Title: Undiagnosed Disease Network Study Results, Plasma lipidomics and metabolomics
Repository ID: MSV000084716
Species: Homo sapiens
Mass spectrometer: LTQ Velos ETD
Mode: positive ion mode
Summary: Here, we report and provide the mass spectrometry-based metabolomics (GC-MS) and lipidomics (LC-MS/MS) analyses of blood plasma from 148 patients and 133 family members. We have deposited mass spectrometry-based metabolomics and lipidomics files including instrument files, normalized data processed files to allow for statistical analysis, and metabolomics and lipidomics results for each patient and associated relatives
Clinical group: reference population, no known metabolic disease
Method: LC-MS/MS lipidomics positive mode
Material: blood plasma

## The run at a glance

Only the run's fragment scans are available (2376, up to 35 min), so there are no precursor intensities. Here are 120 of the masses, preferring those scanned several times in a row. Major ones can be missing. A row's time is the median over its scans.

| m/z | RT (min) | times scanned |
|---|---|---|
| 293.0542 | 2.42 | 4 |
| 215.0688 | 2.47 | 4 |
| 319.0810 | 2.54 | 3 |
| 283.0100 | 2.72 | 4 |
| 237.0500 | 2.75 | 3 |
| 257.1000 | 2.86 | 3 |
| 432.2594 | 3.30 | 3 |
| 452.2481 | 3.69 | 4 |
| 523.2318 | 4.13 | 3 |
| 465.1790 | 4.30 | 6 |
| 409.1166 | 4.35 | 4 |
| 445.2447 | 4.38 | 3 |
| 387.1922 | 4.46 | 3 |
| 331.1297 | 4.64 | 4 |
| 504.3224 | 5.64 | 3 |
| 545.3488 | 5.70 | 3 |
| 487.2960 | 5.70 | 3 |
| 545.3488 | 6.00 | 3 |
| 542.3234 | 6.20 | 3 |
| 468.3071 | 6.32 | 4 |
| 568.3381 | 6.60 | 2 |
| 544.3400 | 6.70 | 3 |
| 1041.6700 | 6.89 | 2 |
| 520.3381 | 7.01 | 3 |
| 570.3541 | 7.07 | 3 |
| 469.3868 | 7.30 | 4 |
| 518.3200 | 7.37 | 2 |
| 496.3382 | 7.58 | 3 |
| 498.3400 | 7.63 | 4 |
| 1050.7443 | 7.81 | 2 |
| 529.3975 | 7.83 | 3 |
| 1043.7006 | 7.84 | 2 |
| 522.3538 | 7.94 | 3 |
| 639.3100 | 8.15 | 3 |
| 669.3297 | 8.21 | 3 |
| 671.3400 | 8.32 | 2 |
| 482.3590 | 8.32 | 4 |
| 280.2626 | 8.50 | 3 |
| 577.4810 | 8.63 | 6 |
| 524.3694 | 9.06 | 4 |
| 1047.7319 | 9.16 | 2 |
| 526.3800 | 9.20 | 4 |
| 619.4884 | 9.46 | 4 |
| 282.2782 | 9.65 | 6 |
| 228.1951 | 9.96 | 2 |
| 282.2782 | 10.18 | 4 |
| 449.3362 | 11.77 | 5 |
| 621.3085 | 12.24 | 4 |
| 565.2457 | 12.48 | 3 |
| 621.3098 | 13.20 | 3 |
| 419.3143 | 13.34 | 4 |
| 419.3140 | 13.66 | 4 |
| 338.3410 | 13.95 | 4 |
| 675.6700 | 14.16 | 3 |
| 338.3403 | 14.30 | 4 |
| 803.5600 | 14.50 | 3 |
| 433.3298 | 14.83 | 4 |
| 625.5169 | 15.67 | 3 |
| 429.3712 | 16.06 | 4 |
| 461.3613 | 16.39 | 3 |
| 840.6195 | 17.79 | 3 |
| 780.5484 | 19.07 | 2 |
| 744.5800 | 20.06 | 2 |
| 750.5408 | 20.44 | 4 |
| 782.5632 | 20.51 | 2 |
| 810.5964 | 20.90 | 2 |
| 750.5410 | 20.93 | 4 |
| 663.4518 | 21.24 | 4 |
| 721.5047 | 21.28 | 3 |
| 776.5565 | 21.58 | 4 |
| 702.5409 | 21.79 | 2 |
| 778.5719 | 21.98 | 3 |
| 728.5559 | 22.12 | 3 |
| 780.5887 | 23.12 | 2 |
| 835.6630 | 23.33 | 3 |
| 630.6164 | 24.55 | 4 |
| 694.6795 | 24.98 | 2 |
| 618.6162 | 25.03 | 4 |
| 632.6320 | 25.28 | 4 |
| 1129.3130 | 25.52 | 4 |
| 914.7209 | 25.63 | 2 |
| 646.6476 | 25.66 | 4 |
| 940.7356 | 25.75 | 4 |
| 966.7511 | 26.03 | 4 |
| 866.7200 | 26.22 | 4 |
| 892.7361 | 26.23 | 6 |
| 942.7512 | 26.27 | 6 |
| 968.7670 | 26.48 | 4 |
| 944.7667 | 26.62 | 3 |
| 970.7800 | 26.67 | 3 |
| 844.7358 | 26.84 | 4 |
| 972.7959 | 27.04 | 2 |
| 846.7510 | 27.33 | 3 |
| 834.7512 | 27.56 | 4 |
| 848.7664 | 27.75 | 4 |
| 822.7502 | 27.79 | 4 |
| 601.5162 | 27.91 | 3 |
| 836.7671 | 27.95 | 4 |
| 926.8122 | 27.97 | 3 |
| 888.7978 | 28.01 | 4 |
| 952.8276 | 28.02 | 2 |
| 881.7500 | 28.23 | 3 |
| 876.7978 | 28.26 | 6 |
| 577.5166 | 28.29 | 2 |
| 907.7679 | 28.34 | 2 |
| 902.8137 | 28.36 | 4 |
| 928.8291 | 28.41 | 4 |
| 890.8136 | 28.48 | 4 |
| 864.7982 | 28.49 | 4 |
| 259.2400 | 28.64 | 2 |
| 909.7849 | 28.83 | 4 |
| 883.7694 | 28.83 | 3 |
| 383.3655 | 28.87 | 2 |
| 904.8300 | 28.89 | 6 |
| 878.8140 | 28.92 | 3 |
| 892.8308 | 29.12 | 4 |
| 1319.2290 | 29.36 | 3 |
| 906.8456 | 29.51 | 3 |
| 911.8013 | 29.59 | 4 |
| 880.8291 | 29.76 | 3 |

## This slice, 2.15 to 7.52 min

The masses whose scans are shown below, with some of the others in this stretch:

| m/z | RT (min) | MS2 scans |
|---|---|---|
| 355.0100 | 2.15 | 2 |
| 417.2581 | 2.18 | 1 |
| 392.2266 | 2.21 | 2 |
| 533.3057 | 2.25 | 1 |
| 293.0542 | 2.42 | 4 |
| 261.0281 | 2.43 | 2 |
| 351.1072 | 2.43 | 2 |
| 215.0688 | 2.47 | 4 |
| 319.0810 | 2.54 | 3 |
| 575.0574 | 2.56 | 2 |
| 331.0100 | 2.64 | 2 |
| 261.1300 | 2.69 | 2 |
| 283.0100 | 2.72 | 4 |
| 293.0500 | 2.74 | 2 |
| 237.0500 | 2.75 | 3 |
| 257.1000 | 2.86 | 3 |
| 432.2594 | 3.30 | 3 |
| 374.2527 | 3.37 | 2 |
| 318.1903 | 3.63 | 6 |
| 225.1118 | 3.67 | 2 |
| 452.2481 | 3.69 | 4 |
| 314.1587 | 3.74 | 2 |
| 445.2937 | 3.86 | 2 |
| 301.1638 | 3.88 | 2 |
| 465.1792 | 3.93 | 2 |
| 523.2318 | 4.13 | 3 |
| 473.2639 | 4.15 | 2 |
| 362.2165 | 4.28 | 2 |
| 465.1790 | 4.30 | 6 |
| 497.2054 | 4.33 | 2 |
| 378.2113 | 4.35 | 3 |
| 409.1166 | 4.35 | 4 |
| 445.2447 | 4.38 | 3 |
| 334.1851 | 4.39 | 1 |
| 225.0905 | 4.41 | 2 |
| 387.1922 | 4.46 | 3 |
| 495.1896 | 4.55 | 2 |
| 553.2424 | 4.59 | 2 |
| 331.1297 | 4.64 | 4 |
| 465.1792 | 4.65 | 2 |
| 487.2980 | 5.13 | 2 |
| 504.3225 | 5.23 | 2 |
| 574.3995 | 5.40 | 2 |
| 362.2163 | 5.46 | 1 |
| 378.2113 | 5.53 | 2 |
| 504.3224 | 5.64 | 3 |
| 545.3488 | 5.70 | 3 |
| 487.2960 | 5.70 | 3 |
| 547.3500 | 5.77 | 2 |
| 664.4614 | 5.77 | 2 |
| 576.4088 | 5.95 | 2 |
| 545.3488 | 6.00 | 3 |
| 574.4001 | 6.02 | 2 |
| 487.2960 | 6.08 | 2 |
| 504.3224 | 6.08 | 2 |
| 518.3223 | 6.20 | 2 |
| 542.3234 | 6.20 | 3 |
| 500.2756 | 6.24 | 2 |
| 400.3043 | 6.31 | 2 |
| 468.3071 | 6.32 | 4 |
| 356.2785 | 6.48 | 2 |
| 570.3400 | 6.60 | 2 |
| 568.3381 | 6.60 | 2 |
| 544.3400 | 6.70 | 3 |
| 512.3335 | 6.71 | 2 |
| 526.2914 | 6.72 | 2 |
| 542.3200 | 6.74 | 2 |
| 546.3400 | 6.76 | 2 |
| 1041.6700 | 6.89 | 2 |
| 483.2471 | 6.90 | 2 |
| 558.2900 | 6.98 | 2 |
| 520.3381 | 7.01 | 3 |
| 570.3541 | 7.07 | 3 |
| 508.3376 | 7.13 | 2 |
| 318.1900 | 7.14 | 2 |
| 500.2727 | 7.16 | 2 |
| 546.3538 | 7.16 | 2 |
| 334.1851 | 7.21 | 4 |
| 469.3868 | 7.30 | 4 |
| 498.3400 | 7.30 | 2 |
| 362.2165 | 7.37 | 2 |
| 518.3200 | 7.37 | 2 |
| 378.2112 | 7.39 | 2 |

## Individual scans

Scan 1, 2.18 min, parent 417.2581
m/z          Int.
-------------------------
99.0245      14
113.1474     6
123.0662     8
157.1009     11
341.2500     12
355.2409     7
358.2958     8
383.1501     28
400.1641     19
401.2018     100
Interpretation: Fragments with one fitting formula: 157.1009 C12H13+, 123.0662 C5H7N4+. No confident formula. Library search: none.

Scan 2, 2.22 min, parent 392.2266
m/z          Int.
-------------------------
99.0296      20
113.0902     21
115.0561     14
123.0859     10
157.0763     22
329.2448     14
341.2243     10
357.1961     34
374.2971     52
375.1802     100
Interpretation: Best ion formula, uncertain: C18H34NO8+. This scan alone may not settle the call. Much of the strong signal is not assigned to this ion.

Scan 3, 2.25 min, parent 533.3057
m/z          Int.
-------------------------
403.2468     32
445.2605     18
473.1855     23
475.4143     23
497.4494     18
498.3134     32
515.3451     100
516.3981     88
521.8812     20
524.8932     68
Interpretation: Best ion formula, uncertain: C28H46NaO8+. This scan alone may not settle the call. Much of the strong signal is not assigned to this ion.

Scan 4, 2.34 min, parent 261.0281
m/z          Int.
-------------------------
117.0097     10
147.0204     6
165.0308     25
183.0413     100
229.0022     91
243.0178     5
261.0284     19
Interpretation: Likely metal adduct ion.

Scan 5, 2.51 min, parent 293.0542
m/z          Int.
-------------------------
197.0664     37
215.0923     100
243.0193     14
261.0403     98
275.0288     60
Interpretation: Likely inorganic or metal-containing ion. This scan alone may not settle the call.

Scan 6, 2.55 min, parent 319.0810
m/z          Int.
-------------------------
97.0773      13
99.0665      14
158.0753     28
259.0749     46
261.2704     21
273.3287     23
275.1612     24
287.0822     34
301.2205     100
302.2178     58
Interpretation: Fragments with one fitting formula: 99.0665 C3H7N4+. No confident formula. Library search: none.

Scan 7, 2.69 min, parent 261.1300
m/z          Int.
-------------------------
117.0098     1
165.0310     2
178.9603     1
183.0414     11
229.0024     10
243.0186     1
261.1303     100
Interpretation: Composition C10H22NaO6+; not identified further. Another ion of the same compound would help confirm this.

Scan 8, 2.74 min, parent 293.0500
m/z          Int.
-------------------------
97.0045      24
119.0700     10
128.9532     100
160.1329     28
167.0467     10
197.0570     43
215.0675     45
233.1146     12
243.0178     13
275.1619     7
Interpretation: Fragments with one fitting formula: 119.0700 C5H11O3+. No confident formula. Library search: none.

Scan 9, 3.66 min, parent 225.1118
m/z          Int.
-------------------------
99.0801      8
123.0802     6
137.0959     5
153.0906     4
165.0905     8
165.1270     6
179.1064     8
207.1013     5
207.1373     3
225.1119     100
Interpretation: Likely formula C12H16O4 ([M+H]+, ion C12H17O4+).

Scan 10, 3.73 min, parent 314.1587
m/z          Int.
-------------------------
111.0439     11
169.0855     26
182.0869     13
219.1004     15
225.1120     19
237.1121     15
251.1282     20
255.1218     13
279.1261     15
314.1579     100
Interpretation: Likely formula C15H20O6 ([M+NH4]+, ion C15H24NO6+).

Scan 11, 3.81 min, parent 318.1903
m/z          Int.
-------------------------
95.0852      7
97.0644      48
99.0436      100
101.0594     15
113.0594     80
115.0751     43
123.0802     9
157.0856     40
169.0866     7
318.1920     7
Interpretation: Likely formula C15H24O6 ([M+NH4]+, ion C15H28NO6+).

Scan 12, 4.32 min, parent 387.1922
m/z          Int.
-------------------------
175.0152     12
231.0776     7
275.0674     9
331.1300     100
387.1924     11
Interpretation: Losses from the precursor: C4H8 to 331.1300. Candidate ion formulas, none certain: C19H32O6P+ 0.41. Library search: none.

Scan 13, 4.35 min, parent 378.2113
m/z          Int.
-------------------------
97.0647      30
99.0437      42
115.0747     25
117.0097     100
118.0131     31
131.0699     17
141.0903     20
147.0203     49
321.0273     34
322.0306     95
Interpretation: Best ion formula, uncertain: C17H32NO8+. This scan alone may not settle the call.

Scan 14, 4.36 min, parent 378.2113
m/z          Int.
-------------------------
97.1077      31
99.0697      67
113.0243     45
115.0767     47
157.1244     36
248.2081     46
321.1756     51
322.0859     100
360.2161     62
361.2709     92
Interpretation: Best ion formula, uncertain: C17H32NO8+. This scan alone may not settle the call.

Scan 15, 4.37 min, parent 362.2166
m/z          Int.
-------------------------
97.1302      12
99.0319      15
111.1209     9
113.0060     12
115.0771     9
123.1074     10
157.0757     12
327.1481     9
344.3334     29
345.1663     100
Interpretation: Composition C17H32NO7+; not identified further. This scan alone may not settle the call. Much of the strong signal is not assigned to this ion.

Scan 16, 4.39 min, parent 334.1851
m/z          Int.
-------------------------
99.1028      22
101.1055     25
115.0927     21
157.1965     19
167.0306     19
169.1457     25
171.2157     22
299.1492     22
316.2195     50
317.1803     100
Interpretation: Losses from the precursor: H2O + NH3 to 299.1492. Best ion formula, uncertain: C15H28NO7+. This scan alone may not settle the call.

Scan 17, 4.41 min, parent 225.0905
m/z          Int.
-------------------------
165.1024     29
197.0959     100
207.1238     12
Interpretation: Losses from the precursor: CO to 197.0959. Candidate ion formulas, none certain: C15H13O2+ 0.82. Top candidate: [M+H]+ of C15H12O2. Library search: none.

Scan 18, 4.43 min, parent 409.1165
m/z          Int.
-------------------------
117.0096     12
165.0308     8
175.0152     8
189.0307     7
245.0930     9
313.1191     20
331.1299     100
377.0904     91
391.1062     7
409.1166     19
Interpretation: Likely metal adduct ion.

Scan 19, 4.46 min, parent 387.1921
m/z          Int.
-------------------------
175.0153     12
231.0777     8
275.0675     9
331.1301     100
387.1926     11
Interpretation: Losses from the precursor: C4H8 to 331.1301. Candidate ion formulas, none certain: C19H32O6P+ 0.45. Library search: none.

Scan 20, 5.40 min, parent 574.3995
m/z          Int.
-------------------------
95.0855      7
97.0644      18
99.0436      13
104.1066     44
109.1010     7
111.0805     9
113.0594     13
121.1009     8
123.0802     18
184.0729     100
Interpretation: Fragments with one fitting formula: 123.0802 C8H11O+, 113.0594 C6H9O2+, 104.1066 C5H14NO+, 99.0436 C5H7O2+, 97.0644 C6H9O+. Often a marker: 104.1066 (choline); isomers are possible. Candidate ion formulas, none certain: C34H57NO4P+ 0.26. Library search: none.

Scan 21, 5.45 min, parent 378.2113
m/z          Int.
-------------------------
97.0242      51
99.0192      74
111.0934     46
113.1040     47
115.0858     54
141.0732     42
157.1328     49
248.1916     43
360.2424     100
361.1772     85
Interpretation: Fragments with one fitting formula: 115.0858 C5H11N2O+, 99.0192 C3H3N2O2+. No confident formula. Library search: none.

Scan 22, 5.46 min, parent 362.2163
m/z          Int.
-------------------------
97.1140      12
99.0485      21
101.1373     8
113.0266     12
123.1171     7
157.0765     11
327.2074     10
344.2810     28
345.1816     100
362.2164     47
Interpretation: Composition C17H32NO7+; not identified further. This scan alone may not settle the call.

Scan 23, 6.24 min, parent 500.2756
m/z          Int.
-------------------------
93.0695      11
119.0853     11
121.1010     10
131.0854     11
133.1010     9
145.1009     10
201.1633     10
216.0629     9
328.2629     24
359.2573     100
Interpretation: Lipid: LPE 20:5 (C25H42NO7P, [M+H]+).

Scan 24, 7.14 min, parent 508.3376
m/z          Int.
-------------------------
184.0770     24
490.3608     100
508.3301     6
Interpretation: Best ion formula, uncertain: C25H51NO7P+. This scan alone may not settle the call. Much of the strong signal is not assigned to this ion.

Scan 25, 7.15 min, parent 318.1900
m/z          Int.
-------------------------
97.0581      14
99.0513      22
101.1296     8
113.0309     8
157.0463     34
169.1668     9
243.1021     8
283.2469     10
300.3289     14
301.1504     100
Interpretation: Composition C15H28NO6+; not identified further. This scan alone may not settle the call.

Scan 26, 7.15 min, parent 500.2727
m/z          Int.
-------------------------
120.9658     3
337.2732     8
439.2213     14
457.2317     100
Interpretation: A weak lead: LPE 18:2, C23H44NO7P, [M+Na]+.

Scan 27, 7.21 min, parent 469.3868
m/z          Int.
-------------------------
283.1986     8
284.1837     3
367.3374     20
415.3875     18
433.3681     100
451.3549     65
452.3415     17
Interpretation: Best ion formula, uncertain: C28H53O5+. This scan alone may not settle the call.

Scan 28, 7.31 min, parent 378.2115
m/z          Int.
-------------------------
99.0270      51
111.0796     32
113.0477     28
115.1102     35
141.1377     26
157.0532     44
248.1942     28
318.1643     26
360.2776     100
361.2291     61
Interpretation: Fragments with one fitting formula: 141.1377 C8H17N2+. No confident formula. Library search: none.

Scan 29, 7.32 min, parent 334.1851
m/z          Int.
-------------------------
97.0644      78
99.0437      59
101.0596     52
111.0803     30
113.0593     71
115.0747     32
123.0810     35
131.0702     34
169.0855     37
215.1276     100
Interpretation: Likely formula C15H24O7 ([M+NH4]+, ion C15H28NO7+). This scan alone may not settle the call.

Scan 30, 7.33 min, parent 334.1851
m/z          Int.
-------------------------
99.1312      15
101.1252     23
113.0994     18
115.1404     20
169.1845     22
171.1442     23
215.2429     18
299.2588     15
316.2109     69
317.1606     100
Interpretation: Composition C15H28NO7+; not identified further. This scan alone may not settle the call.

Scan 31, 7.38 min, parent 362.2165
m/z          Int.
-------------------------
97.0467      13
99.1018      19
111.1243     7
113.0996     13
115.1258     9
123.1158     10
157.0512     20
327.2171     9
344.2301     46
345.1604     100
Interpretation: Composition C17H32NO7+; not identified further. This scan alone may not settle the call.

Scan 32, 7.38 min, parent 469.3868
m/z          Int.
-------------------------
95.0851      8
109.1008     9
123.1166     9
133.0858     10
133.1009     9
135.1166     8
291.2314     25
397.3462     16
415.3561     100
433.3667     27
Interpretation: Losses from the precursor: 2 H2O to 433.3667, 3 H2O to 415.3561. Best ion formula, uncertain: C28H53O5+.

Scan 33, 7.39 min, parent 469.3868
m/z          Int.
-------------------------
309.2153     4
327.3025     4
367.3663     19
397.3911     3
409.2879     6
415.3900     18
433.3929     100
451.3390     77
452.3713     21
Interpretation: Best ion formula, uncertain: C28H53O5+. This scan alone may not settle the call.

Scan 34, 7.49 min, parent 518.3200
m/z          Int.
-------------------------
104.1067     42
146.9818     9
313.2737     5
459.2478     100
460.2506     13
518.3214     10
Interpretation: Losses from the precursor: C3H9N to 459.2478. Probably LPC 16:0, C24H50NO7P, as [M+Na]+.

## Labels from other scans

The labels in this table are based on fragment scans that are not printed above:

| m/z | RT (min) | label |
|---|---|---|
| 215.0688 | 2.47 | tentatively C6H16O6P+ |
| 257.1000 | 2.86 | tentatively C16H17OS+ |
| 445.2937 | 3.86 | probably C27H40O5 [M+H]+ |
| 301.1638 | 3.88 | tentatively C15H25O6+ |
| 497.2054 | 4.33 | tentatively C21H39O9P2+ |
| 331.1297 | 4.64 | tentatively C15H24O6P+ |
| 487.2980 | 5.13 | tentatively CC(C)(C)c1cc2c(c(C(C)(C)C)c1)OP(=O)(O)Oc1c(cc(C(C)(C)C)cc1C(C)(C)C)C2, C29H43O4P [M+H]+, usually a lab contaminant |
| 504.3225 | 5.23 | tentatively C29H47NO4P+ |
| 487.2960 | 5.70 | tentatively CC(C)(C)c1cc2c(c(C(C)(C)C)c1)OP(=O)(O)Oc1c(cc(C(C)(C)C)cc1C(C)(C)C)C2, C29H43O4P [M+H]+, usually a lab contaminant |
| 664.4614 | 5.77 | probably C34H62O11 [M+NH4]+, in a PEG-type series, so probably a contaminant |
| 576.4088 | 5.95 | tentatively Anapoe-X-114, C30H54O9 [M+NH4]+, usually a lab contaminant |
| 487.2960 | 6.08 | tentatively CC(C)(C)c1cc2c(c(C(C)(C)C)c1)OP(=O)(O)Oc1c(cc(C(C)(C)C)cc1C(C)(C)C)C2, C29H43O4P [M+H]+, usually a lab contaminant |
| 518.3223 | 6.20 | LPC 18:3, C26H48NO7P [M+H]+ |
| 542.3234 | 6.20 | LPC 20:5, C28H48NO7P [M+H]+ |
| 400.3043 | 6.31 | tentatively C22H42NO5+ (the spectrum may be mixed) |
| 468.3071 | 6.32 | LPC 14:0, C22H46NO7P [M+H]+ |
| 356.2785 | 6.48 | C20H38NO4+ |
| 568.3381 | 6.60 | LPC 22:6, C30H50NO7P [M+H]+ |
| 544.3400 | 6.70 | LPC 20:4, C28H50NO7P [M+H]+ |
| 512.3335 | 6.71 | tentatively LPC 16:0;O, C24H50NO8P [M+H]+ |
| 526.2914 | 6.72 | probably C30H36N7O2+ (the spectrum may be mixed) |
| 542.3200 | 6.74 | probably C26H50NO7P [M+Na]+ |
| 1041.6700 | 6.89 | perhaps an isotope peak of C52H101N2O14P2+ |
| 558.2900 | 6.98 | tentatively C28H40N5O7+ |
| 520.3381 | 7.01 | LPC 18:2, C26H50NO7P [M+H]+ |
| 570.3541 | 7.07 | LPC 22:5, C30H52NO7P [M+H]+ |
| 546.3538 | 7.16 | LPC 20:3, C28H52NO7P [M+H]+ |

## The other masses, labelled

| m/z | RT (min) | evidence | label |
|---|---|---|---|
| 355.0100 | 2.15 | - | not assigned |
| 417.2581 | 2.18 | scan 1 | not assigned |
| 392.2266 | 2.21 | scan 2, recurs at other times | tentatively C18H34NO8+ (the spectrum may be mixed) (perhaps background, or a peak's tail) |
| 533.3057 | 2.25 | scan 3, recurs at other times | tentatively C28H46NaO8+ (the spectrum may be mixed) (perhaps background, or a peak's tail) |
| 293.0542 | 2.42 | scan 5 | probably an inorganic or metal-containing ion |
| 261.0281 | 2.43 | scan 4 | probably a metal adduct ion |
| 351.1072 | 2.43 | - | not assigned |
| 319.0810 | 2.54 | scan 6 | not assigned |
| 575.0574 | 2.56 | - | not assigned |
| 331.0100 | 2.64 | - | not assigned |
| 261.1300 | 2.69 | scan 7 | probably C10H22NaO6+ |
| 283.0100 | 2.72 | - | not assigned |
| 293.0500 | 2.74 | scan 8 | not assigned |
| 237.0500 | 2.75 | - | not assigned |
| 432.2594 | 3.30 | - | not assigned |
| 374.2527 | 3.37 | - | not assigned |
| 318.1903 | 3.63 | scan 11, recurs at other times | probably C15H24O6 [M+NH4]+ (perhaps background, or a peak's tail) |
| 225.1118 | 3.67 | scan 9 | probably C12H16O4 [M+H]+ |
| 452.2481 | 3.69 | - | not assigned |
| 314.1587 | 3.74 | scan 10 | probably C15H20O6 [M+NH4]+ |
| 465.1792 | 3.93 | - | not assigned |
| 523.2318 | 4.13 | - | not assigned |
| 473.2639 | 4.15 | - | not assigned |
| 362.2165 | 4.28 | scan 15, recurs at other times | probably C17H32NO7+ (the spectrum may be mixed) (perhaps background, or a peak's tail) |
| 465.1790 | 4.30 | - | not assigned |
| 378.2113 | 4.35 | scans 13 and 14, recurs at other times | tentatively C17H32NO8+ (perhaps background, or a peak's tail) |
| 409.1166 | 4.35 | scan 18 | probably a metal adduct ion |
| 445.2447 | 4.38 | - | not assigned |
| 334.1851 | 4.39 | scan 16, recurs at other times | tentatively C15H28NO7+ (perhaps background, or a peak's tail) |
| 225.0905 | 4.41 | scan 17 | not assigned |
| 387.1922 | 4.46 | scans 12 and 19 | not assigned |
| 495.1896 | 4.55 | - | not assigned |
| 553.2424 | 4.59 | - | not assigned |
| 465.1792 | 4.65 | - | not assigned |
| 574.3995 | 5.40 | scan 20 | not assigned |
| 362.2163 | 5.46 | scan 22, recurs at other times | probably C17H32NO7+ (perhaps background, or a peak's tail) |
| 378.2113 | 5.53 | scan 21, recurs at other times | not assigned (perhaps background, or a peak's tail) |
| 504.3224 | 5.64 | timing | probably [M+NH4]+ of the molecule that gives 487.2960 (C29H43O4P), usually a lab contaminant |
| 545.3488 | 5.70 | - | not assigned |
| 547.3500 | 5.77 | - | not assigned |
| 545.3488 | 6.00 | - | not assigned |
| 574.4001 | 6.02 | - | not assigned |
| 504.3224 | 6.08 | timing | probably [M+NH4]+ of the molecule that gives 487.2960 (C29H43O4P), usually a lab contaminant |
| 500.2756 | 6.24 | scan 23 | LPE 20:5, C25H42NO7P [M+H]+ |
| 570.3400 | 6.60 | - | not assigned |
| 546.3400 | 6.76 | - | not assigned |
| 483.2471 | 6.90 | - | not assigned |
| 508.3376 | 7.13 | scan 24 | tentatively C25H51NO7P+ (the spectrum may be mixed) |
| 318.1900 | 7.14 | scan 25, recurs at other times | probably C15H28NO6+ (perhaps background, or a peak's tail) |
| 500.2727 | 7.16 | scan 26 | tentatively LPE 18:2, C23H44NO7P [M+Na]+ |
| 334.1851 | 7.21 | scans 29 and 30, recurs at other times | probably C15H24O7 [M+NH4]+ (perhaps background, or a peak's tail) |
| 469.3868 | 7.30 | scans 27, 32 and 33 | tentatively C28H53O5+ |
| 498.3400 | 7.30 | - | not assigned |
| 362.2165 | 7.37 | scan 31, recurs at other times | probably C17H32NO7+ (perhaps background, or a peak's tail) |
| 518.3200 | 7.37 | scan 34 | likely LPC 16:0, C24H50NO7P [M+Na]+ |
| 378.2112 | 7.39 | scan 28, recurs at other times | not assigned (perhaps background, or a peak's tail) |

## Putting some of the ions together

- At 5.70 min, 2 masses probably come from one molecule, tentatively CC(C)(C)c1cc2c(c(C(C)(C)C)c1)OP(=O)(O)Oc1c(cc(C(C)(C)C)cc1C(C)(C)C)C2 (C29H43O4P), usually a lab contaminant: 487.2960 [M+H]+ and 504.3224 [M+NH4]+.
- At 6.08 min, 2 masses probably come from one molecule, tentatively CC(C)(C)c1cc2c(c(C(C)(C)C)c1)OP(=O)(O)Oc1c(cc(C(C)(C)C)cc1C(C)(C)C)C2 (C29H43O4P), usually a lab contaminant: 487.2960 [M+H]+ and 504.3224 [M+NH4]+.